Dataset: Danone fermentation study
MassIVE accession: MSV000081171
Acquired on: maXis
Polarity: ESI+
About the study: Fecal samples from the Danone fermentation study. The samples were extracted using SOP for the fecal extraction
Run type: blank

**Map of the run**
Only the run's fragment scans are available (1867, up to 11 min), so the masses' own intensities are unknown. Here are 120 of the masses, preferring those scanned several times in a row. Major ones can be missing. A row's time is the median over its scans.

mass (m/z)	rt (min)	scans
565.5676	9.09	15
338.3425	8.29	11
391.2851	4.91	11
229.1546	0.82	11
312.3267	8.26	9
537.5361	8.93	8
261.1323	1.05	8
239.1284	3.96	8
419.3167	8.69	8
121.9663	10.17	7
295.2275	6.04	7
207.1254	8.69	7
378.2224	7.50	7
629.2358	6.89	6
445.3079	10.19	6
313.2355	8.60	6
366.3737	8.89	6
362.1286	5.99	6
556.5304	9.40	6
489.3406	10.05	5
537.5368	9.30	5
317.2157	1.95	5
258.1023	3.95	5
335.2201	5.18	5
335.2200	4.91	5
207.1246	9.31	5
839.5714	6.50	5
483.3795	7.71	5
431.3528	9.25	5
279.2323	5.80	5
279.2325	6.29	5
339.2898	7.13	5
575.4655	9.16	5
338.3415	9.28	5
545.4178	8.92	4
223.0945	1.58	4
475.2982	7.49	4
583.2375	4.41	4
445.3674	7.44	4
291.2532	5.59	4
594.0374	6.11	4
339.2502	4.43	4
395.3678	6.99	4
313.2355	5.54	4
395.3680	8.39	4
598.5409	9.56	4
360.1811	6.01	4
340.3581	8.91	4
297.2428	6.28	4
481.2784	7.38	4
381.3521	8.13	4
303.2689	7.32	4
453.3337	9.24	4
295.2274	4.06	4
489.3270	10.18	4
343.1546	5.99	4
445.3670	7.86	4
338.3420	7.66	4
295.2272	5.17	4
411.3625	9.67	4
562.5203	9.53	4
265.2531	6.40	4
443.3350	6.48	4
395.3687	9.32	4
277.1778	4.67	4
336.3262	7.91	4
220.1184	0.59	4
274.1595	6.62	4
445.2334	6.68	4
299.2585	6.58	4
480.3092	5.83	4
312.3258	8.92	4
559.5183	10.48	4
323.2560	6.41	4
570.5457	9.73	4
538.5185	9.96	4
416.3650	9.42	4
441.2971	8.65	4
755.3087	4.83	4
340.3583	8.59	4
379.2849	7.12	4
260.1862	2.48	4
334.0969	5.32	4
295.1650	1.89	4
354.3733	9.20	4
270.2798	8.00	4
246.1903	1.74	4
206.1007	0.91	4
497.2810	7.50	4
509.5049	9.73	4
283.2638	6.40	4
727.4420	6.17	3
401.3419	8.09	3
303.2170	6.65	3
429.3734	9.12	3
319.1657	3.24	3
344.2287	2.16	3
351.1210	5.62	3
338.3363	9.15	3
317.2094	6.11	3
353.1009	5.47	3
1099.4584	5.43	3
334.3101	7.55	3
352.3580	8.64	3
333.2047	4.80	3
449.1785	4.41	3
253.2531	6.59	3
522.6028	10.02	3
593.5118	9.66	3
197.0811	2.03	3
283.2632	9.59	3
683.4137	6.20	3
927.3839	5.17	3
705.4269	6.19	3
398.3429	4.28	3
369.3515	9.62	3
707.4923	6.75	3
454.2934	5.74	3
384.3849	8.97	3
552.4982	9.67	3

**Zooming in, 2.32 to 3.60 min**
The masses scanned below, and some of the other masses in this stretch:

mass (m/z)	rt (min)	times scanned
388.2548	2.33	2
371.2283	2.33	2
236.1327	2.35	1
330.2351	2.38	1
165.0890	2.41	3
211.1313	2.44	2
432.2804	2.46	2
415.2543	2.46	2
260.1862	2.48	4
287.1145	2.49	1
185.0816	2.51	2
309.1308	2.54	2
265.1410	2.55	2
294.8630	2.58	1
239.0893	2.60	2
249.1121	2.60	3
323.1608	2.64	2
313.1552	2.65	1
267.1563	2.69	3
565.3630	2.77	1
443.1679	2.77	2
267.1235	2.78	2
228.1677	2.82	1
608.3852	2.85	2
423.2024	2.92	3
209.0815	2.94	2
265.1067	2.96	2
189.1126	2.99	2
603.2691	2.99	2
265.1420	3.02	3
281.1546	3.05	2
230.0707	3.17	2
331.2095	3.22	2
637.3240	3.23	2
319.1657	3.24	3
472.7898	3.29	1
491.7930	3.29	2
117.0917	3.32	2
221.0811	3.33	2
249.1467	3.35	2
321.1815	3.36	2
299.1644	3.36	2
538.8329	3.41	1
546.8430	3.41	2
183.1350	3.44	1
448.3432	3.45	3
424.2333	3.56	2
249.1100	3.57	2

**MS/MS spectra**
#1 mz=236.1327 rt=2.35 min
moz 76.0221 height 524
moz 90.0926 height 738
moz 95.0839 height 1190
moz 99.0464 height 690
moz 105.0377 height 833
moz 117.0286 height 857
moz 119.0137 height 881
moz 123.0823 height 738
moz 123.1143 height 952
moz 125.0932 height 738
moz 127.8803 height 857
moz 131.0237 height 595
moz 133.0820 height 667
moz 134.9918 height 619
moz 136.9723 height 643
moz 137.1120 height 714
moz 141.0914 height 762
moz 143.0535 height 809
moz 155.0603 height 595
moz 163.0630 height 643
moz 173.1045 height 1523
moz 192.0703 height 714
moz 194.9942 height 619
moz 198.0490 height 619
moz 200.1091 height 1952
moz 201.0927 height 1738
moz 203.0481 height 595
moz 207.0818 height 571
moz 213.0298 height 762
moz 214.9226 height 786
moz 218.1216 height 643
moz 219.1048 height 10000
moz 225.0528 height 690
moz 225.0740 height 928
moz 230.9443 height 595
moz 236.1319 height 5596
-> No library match. Formula candidates: C10H22NO3S+, score 0.36. Low-mass fragments fit 90.0926 C4H12NO+.

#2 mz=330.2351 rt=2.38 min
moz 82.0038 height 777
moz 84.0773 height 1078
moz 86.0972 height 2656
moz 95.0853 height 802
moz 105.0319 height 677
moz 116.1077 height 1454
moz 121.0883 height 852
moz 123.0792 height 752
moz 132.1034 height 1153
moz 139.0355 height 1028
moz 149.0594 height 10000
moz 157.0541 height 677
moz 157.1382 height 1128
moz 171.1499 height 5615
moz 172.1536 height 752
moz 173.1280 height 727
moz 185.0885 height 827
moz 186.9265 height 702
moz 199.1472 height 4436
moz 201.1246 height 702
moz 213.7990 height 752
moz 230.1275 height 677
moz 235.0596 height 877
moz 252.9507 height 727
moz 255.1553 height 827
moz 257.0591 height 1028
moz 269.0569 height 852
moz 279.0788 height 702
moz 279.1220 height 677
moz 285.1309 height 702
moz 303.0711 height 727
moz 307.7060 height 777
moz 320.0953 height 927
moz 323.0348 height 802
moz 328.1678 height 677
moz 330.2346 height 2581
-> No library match. No confident formula. Low-mass fragments fit 116.1077 C6H14NO+, 95.0853 C7H11+, 86.0972 C5H12N+.

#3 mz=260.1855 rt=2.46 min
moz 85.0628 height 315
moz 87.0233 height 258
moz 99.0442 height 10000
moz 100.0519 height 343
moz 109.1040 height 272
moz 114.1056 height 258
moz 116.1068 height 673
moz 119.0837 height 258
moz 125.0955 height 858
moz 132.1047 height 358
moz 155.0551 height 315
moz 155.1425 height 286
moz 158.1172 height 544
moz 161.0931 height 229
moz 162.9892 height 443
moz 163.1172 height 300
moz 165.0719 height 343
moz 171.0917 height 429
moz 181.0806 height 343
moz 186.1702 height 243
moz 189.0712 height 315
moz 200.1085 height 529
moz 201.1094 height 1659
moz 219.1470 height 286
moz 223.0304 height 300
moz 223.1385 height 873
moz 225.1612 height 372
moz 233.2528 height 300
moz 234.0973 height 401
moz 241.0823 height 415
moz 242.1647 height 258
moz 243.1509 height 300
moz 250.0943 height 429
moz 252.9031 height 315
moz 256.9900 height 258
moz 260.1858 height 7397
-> Composition C13H26NO4+; not identified further.
Peak formulas, by exact mass: 260.1858 = C13H26NO4+ precursor; 116.1068 = C6H14NO+; 99.0442 = C5H7O2+

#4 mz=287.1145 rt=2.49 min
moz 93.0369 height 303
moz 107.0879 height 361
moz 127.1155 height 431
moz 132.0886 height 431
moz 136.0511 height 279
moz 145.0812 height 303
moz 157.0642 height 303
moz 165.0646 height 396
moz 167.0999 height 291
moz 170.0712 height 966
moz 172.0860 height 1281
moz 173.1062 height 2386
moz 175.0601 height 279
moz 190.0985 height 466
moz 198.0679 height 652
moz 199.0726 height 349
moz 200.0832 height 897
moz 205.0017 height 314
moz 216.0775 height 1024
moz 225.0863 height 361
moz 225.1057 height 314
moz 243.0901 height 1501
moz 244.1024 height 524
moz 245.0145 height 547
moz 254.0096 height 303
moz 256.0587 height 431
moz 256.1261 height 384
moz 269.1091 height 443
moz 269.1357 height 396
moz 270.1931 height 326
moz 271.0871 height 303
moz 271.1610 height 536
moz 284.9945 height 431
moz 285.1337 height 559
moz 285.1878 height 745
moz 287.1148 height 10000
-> Tentative composition C14H15N4O3+.

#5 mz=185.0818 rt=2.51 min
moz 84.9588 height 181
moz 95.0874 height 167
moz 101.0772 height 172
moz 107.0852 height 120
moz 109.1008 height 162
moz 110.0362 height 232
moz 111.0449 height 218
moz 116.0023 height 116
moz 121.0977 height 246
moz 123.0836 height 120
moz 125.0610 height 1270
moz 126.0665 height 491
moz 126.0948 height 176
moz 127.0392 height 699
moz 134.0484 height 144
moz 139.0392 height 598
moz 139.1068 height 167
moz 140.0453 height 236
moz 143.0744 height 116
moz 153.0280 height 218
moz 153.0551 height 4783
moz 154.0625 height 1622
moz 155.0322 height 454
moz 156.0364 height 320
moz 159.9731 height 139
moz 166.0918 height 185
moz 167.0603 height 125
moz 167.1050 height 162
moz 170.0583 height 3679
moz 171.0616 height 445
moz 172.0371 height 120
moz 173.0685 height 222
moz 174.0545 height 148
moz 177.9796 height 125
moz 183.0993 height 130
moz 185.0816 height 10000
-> Tentative: 3,4,5-Trimethoxyphenol (C9H12O4, [M+H]+), COc1cc(O)cc(OC)c1OC, or a close isomer.
Peak formulas, by exact mass: 185.0816 = C9H13O4+ precursor; 170.0583 = C8H10O4+•; 154.0625 = C8H10O3+•; 153.0551 = C8H9O3+ (loss of CH4O); 139.0392 = C7H7O3+ (loss of C2H6O); 127.0392 = C6H7O3+ (loss of C3H6O); 125.0610 = C7H9O2+ (loss of C2H4O2); 111.0449 = C6H7O2+ (loss of C3H6O2)

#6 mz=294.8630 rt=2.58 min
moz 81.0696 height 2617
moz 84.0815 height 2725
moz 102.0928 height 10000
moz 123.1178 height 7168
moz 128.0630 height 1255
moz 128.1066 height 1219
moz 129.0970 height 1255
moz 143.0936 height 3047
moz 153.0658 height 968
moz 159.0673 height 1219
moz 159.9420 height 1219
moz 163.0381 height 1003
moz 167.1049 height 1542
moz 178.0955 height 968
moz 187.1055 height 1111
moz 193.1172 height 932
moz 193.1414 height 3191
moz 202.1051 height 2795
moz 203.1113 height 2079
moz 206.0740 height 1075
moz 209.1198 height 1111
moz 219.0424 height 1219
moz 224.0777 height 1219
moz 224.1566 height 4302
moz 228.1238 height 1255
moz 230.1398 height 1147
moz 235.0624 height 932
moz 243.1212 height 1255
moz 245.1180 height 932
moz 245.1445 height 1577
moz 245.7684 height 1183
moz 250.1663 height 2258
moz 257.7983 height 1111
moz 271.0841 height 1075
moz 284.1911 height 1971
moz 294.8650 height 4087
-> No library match. No confident formula. Low-mass fragments fit 84.0815 C5H10N+, 81.0696 C6H9+.

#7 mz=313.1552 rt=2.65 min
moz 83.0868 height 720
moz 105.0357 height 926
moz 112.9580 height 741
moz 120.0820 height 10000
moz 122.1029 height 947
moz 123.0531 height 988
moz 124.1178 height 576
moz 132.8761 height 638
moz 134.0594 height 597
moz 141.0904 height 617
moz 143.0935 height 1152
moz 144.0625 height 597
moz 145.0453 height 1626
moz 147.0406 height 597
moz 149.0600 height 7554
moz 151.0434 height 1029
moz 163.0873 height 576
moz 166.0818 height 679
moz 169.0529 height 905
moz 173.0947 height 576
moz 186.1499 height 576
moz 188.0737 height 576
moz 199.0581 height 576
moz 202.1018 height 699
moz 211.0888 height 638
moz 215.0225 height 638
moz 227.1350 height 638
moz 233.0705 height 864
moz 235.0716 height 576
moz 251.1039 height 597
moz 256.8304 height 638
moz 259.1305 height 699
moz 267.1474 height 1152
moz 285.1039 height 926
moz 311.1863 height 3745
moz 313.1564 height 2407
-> Ion C18H21N2O3+, likely [M+H]+ of C18H20N2O3; structure open. Class: Carboxylic acids and derivatives.
Candidates for C18H20N2O3 [M+H]+, with the chance of each: 35% Phe-Phe, NC(Cc1ccccc1)C(=O)NC(Cc1ccccc1)C(=O)O; 65% none of these
Peak formulas, by exact mass: 313.1564 = C18H21N2O3+ precursor; 163.0873 = C9H11N2O+; 149.0600 = C9H9O2+; 120.0820 = C8H10N+; 83.0868 = C6H11+

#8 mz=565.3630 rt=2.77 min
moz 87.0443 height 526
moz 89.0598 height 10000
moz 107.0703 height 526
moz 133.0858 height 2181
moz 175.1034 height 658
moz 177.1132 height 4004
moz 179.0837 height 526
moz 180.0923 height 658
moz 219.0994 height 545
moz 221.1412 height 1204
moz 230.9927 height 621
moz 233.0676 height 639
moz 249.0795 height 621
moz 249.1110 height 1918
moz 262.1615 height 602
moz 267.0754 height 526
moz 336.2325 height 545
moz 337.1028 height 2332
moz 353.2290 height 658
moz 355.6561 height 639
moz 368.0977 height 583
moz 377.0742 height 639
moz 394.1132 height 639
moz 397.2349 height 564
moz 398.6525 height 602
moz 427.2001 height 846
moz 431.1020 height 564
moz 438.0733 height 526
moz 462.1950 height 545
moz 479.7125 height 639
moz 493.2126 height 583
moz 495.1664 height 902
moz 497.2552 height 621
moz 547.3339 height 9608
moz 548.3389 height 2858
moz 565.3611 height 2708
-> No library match. Formula candidates: C26H53N4O7S+, score 0.08. Low-mass fragments fit 107.0703 C4H11O3+, 89.0598 C4H9O2+, 87.0443 C4H7O2+.

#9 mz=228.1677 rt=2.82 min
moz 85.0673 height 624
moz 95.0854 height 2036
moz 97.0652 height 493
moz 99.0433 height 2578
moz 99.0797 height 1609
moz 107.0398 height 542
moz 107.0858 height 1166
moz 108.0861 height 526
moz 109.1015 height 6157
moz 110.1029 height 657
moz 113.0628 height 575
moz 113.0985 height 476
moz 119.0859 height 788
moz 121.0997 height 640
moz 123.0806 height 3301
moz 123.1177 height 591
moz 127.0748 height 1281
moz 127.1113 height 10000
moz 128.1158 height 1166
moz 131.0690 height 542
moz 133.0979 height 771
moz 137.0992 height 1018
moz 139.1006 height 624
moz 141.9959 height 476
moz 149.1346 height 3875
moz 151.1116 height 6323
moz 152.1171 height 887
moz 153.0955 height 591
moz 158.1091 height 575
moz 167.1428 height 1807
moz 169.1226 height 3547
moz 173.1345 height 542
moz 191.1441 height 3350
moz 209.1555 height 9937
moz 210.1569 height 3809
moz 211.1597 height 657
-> Ion C13H23O3+, likely [M+H]+ of C13H22O3; structure open. The selected precursor is its M+1 isotope peak.

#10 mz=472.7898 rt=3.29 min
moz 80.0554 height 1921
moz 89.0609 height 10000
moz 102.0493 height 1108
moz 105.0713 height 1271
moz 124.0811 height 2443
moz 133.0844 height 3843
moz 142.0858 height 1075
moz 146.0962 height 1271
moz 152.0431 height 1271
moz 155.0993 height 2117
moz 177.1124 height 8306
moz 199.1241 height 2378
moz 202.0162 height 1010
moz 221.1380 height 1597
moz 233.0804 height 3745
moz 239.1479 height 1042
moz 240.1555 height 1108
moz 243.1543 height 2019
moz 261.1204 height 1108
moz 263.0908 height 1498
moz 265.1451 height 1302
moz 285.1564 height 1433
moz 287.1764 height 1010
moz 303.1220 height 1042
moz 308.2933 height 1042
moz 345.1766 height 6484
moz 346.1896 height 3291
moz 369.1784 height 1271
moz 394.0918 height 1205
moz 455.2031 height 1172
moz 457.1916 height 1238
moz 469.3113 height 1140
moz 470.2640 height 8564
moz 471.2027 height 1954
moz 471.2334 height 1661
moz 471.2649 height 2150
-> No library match. No confident formula. Low-mass fragments fit 146.0962 C10H12N+, 105.0713 C8H9+, 89.0609 C4H9O2+.

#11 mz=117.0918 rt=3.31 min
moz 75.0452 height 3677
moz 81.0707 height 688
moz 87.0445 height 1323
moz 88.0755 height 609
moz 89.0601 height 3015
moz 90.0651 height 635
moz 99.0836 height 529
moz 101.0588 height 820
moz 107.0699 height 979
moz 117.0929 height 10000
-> Ion C6H13O2+, likely [M+H]+ of C6H12O2; structure open.
Candidates for C6H12O2 [M+H]+, with the chance of each: 37% hexanoate, CCCCCC(=O)O; 7% 4-Methylvaleric acid, CC(C)CCC(=O)O; 4% 2-Methylvaleric Acid, CCCC(C)C(=O)O; 3% 2,2-dimethylbutyric acid, CCC(C)(C)C(=O)O; 3% 2-ethylbutyric acid, CCC(CC)C(=O)O; 46% none of these
Peak formulas, by exact mass: 117.0929 = C6H13O2+ precursor; 89.0601 = C4H9O2+ (loss of C2H4); 87.0445 = C4H7O2+ (loss of C2H6); 81.0707 = C6H9+ (loss of 2 H2O); 75.0452 = C3H7O2+ (loss of C3H6)

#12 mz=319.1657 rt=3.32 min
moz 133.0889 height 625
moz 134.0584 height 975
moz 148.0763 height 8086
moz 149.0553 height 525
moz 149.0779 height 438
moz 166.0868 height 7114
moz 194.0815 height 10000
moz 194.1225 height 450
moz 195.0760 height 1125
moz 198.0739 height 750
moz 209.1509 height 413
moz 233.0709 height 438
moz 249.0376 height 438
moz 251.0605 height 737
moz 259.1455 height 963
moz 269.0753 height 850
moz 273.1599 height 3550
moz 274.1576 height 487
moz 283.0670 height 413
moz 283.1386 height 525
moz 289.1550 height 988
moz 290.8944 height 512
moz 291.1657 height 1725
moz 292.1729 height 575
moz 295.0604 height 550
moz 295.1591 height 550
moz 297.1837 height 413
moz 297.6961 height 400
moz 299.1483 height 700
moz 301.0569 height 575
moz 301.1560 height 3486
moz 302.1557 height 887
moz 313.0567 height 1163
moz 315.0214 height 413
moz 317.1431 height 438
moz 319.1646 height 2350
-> Ion C17H23N2O4+, likely [M+H]+ of C17H22N2O4; structure open.
Peak formulas, by exact mass: 319.1646 = C17H23N2O4+ precursor; 301.1560 = C17H21N2O3+ (loss of H2O); 289.1550 = C16H21N2O3+ (loss of CH2O); 273.1599 = C16H21N2O2+ (loss of CH2O2); 259.1455 = C15H19N2O2+ (loss of C2H4O2); 194.0815 = C10H12NO3+; 166.0868 = C9H12NO2+; 148.0763 = C9H10NO+

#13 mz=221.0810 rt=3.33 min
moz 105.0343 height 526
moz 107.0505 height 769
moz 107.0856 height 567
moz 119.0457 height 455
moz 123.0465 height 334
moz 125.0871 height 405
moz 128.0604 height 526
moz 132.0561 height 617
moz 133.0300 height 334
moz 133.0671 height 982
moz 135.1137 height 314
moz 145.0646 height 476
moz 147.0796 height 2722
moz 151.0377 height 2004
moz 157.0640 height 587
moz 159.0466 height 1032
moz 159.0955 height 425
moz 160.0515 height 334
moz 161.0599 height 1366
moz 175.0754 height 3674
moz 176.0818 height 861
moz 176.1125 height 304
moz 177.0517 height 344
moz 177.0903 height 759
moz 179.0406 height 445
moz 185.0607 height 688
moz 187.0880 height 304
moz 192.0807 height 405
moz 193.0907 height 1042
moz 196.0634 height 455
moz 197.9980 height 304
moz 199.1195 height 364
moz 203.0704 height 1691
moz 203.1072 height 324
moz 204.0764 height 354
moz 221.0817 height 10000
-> Tentative composition C12H13O4+. The call may need more than this one scan.

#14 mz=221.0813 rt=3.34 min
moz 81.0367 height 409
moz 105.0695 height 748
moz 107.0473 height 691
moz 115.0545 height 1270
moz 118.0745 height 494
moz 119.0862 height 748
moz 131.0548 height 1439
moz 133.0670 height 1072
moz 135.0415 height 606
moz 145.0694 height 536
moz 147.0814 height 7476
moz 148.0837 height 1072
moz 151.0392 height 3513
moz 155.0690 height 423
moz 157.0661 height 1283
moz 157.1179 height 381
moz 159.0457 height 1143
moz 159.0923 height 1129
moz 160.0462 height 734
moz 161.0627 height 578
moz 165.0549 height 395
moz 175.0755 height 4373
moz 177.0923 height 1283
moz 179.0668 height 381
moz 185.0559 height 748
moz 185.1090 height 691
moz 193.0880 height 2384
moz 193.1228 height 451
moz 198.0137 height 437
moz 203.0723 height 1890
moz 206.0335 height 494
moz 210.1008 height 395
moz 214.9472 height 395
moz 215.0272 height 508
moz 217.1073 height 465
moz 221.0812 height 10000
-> Composition C12H13O4+; not identified further.
Peak formulas, by exact mass: 221.0812 = C12H13O4+ precursor; 203.0723 = C12H11O3+ (loss of H2O); 177.0923 = C11H13O2+ (loss of CO2); 175.0755 = C11H11O2+ (loss of CH2O2); 165.0549 = C9H9O3+ (loss of C3H4O); 159.0457 = C10H7O2+ (loss of C2H6O2); 157.0661 = C11H9O+ (loss of CH2O2 + H2O); 151.0392 = C8H7O3+ (loss of C4H6O); 147.0814 = C10H11O+ (loss of C2H2O3); 119.0862 = C9H11+; 115.0545 = C9H7+; 105.0695 = C8H9+

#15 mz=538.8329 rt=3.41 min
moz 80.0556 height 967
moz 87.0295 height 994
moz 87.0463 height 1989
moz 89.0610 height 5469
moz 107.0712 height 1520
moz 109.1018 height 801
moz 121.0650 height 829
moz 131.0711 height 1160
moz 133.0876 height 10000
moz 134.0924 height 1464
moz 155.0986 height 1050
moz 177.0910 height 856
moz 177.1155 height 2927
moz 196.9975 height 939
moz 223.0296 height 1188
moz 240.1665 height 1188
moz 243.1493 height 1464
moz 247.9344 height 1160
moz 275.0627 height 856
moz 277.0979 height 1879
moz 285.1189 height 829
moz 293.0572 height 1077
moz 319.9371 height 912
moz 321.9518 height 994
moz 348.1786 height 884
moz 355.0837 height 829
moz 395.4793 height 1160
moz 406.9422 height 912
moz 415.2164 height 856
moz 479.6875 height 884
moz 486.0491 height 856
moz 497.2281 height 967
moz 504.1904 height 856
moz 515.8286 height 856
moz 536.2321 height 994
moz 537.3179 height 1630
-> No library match. No confident formula. Low-mass fragments fit 131.0711 C6H11O3+, 109.1018 C8H13+, 107.0712 C4H11O3+, 89.0610 C4H9O2+.

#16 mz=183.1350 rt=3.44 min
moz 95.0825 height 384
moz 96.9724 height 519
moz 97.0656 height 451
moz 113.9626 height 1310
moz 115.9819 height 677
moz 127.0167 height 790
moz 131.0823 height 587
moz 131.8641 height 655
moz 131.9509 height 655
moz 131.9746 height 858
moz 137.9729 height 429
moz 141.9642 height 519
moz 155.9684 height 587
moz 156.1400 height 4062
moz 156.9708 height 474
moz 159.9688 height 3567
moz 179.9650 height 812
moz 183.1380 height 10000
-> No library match. No confident formula.

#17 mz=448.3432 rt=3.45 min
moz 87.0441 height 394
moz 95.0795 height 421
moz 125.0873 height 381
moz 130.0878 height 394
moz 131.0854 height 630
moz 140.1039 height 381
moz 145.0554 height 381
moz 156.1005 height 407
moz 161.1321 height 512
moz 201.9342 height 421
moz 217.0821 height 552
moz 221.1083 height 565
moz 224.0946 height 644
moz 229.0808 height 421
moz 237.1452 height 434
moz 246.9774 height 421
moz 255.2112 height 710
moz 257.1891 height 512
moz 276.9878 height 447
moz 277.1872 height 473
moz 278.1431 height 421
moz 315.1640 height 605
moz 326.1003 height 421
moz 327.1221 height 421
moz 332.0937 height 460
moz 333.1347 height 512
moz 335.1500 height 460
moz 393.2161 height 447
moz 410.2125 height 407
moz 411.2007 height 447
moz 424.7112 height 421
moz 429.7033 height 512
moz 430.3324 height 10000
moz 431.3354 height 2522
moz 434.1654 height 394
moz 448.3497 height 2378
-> Composition C27H46NO4+; not identified further.
Peak formulas, by exact mass: 430.3324 = C27H44NO3+ (loss of H2O); 255.2112 = C19H27+; 131.0854 = C10H11+

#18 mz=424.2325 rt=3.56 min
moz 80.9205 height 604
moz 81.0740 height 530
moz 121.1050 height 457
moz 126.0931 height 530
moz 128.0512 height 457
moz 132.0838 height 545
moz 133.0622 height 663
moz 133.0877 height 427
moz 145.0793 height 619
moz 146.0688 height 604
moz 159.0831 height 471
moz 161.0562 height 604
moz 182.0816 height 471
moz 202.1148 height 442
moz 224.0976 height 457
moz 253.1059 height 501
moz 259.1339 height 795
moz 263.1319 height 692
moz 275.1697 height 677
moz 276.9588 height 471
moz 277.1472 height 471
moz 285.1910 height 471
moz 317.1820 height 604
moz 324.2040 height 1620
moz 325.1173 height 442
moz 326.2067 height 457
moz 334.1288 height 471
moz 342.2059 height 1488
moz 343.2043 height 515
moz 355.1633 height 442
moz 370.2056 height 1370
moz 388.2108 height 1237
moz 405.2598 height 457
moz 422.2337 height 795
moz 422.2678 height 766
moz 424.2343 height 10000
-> Tentative composition C22H34NO7+.

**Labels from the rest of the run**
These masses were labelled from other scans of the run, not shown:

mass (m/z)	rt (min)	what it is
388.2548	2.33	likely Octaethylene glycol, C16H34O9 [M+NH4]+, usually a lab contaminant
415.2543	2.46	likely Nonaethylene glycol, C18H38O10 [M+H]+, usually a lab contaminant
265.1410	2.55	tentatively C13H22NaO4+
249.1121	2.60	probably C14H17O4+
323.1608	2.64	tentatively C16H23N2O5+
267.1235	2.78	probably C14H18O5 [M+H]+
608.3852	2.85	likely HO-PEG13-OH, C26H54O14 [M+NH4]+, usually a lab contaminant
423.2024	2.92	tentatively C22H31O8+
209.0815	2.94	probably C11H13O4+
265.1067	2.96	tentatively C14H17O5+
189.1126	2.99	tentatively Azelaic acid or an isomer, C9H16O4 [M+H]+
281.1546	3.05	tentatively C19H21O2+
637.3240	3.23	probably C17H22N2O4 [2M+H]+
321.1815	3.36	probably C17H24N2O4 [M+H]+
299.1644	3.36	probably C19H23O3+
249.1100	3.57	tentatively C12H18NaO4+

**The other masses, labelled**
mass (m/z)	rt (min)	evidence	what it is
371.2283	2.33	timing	probably [M+H]+ of the molecule that gives 388.2548 (likely Octaethylene glycol), usually a lab contaminant
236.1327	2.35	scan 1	unknown
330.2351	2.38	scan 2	unknown
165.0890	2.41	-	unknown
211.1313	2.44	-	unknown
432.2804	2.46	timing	probably [M+NH4]+ of the molecule that gives 415.2543 (likely Nonaethylene glycol), usually a lab contaminant
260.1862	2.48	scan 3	C13H26NO4+
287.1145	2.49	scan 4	tentatively C14H15N4O3+
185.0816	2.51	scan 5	tentatively 3,4,5-Trimethoxyphenol or an isomer, C9H12O4 [M+H]+
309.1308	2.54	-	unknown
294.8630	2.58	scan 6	unknown
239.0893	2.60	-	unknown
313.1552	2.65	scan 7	probably C18H20N2O3 [M+H]+
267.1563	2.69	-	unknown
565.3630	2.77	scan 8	unknown
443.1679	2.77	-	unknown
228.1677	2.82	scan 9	perhaps an isotope peak of C13H23O3+
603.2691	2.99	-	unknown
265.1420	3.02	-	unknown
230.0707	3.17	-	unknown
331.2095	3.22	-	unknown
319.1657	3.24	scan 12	probably C17H22N2O4 [M+H]+
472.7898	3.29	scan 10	unknown
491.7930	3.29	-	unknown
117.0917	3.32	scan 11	probably C6H12O2 [M+H]+
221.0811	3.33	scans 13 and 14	tentatively C12H13O4+
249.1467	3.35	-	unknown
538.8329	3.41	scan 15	unknown
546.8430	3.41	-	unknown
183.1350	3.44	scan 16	unknown
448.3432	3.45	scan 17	C27H46NO4+
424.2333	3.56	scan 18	tentatively C22H34NO7+

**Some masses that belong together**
- At 2.33 min, 2 masses probably come from one molecule, likely Octaethylene glycol (C16H34O9), usually a lab contaminant: 388.2548 [M+NH4]+ and 371.2283 [M+H]+.
- At 2.46 min, 2 masses probably come from one molecule, likely Nonaethylene glycol (C18H38O10), usually a lab contaminant: 415.2543 [M+H]+ and 432.2804 [M+NH4]+.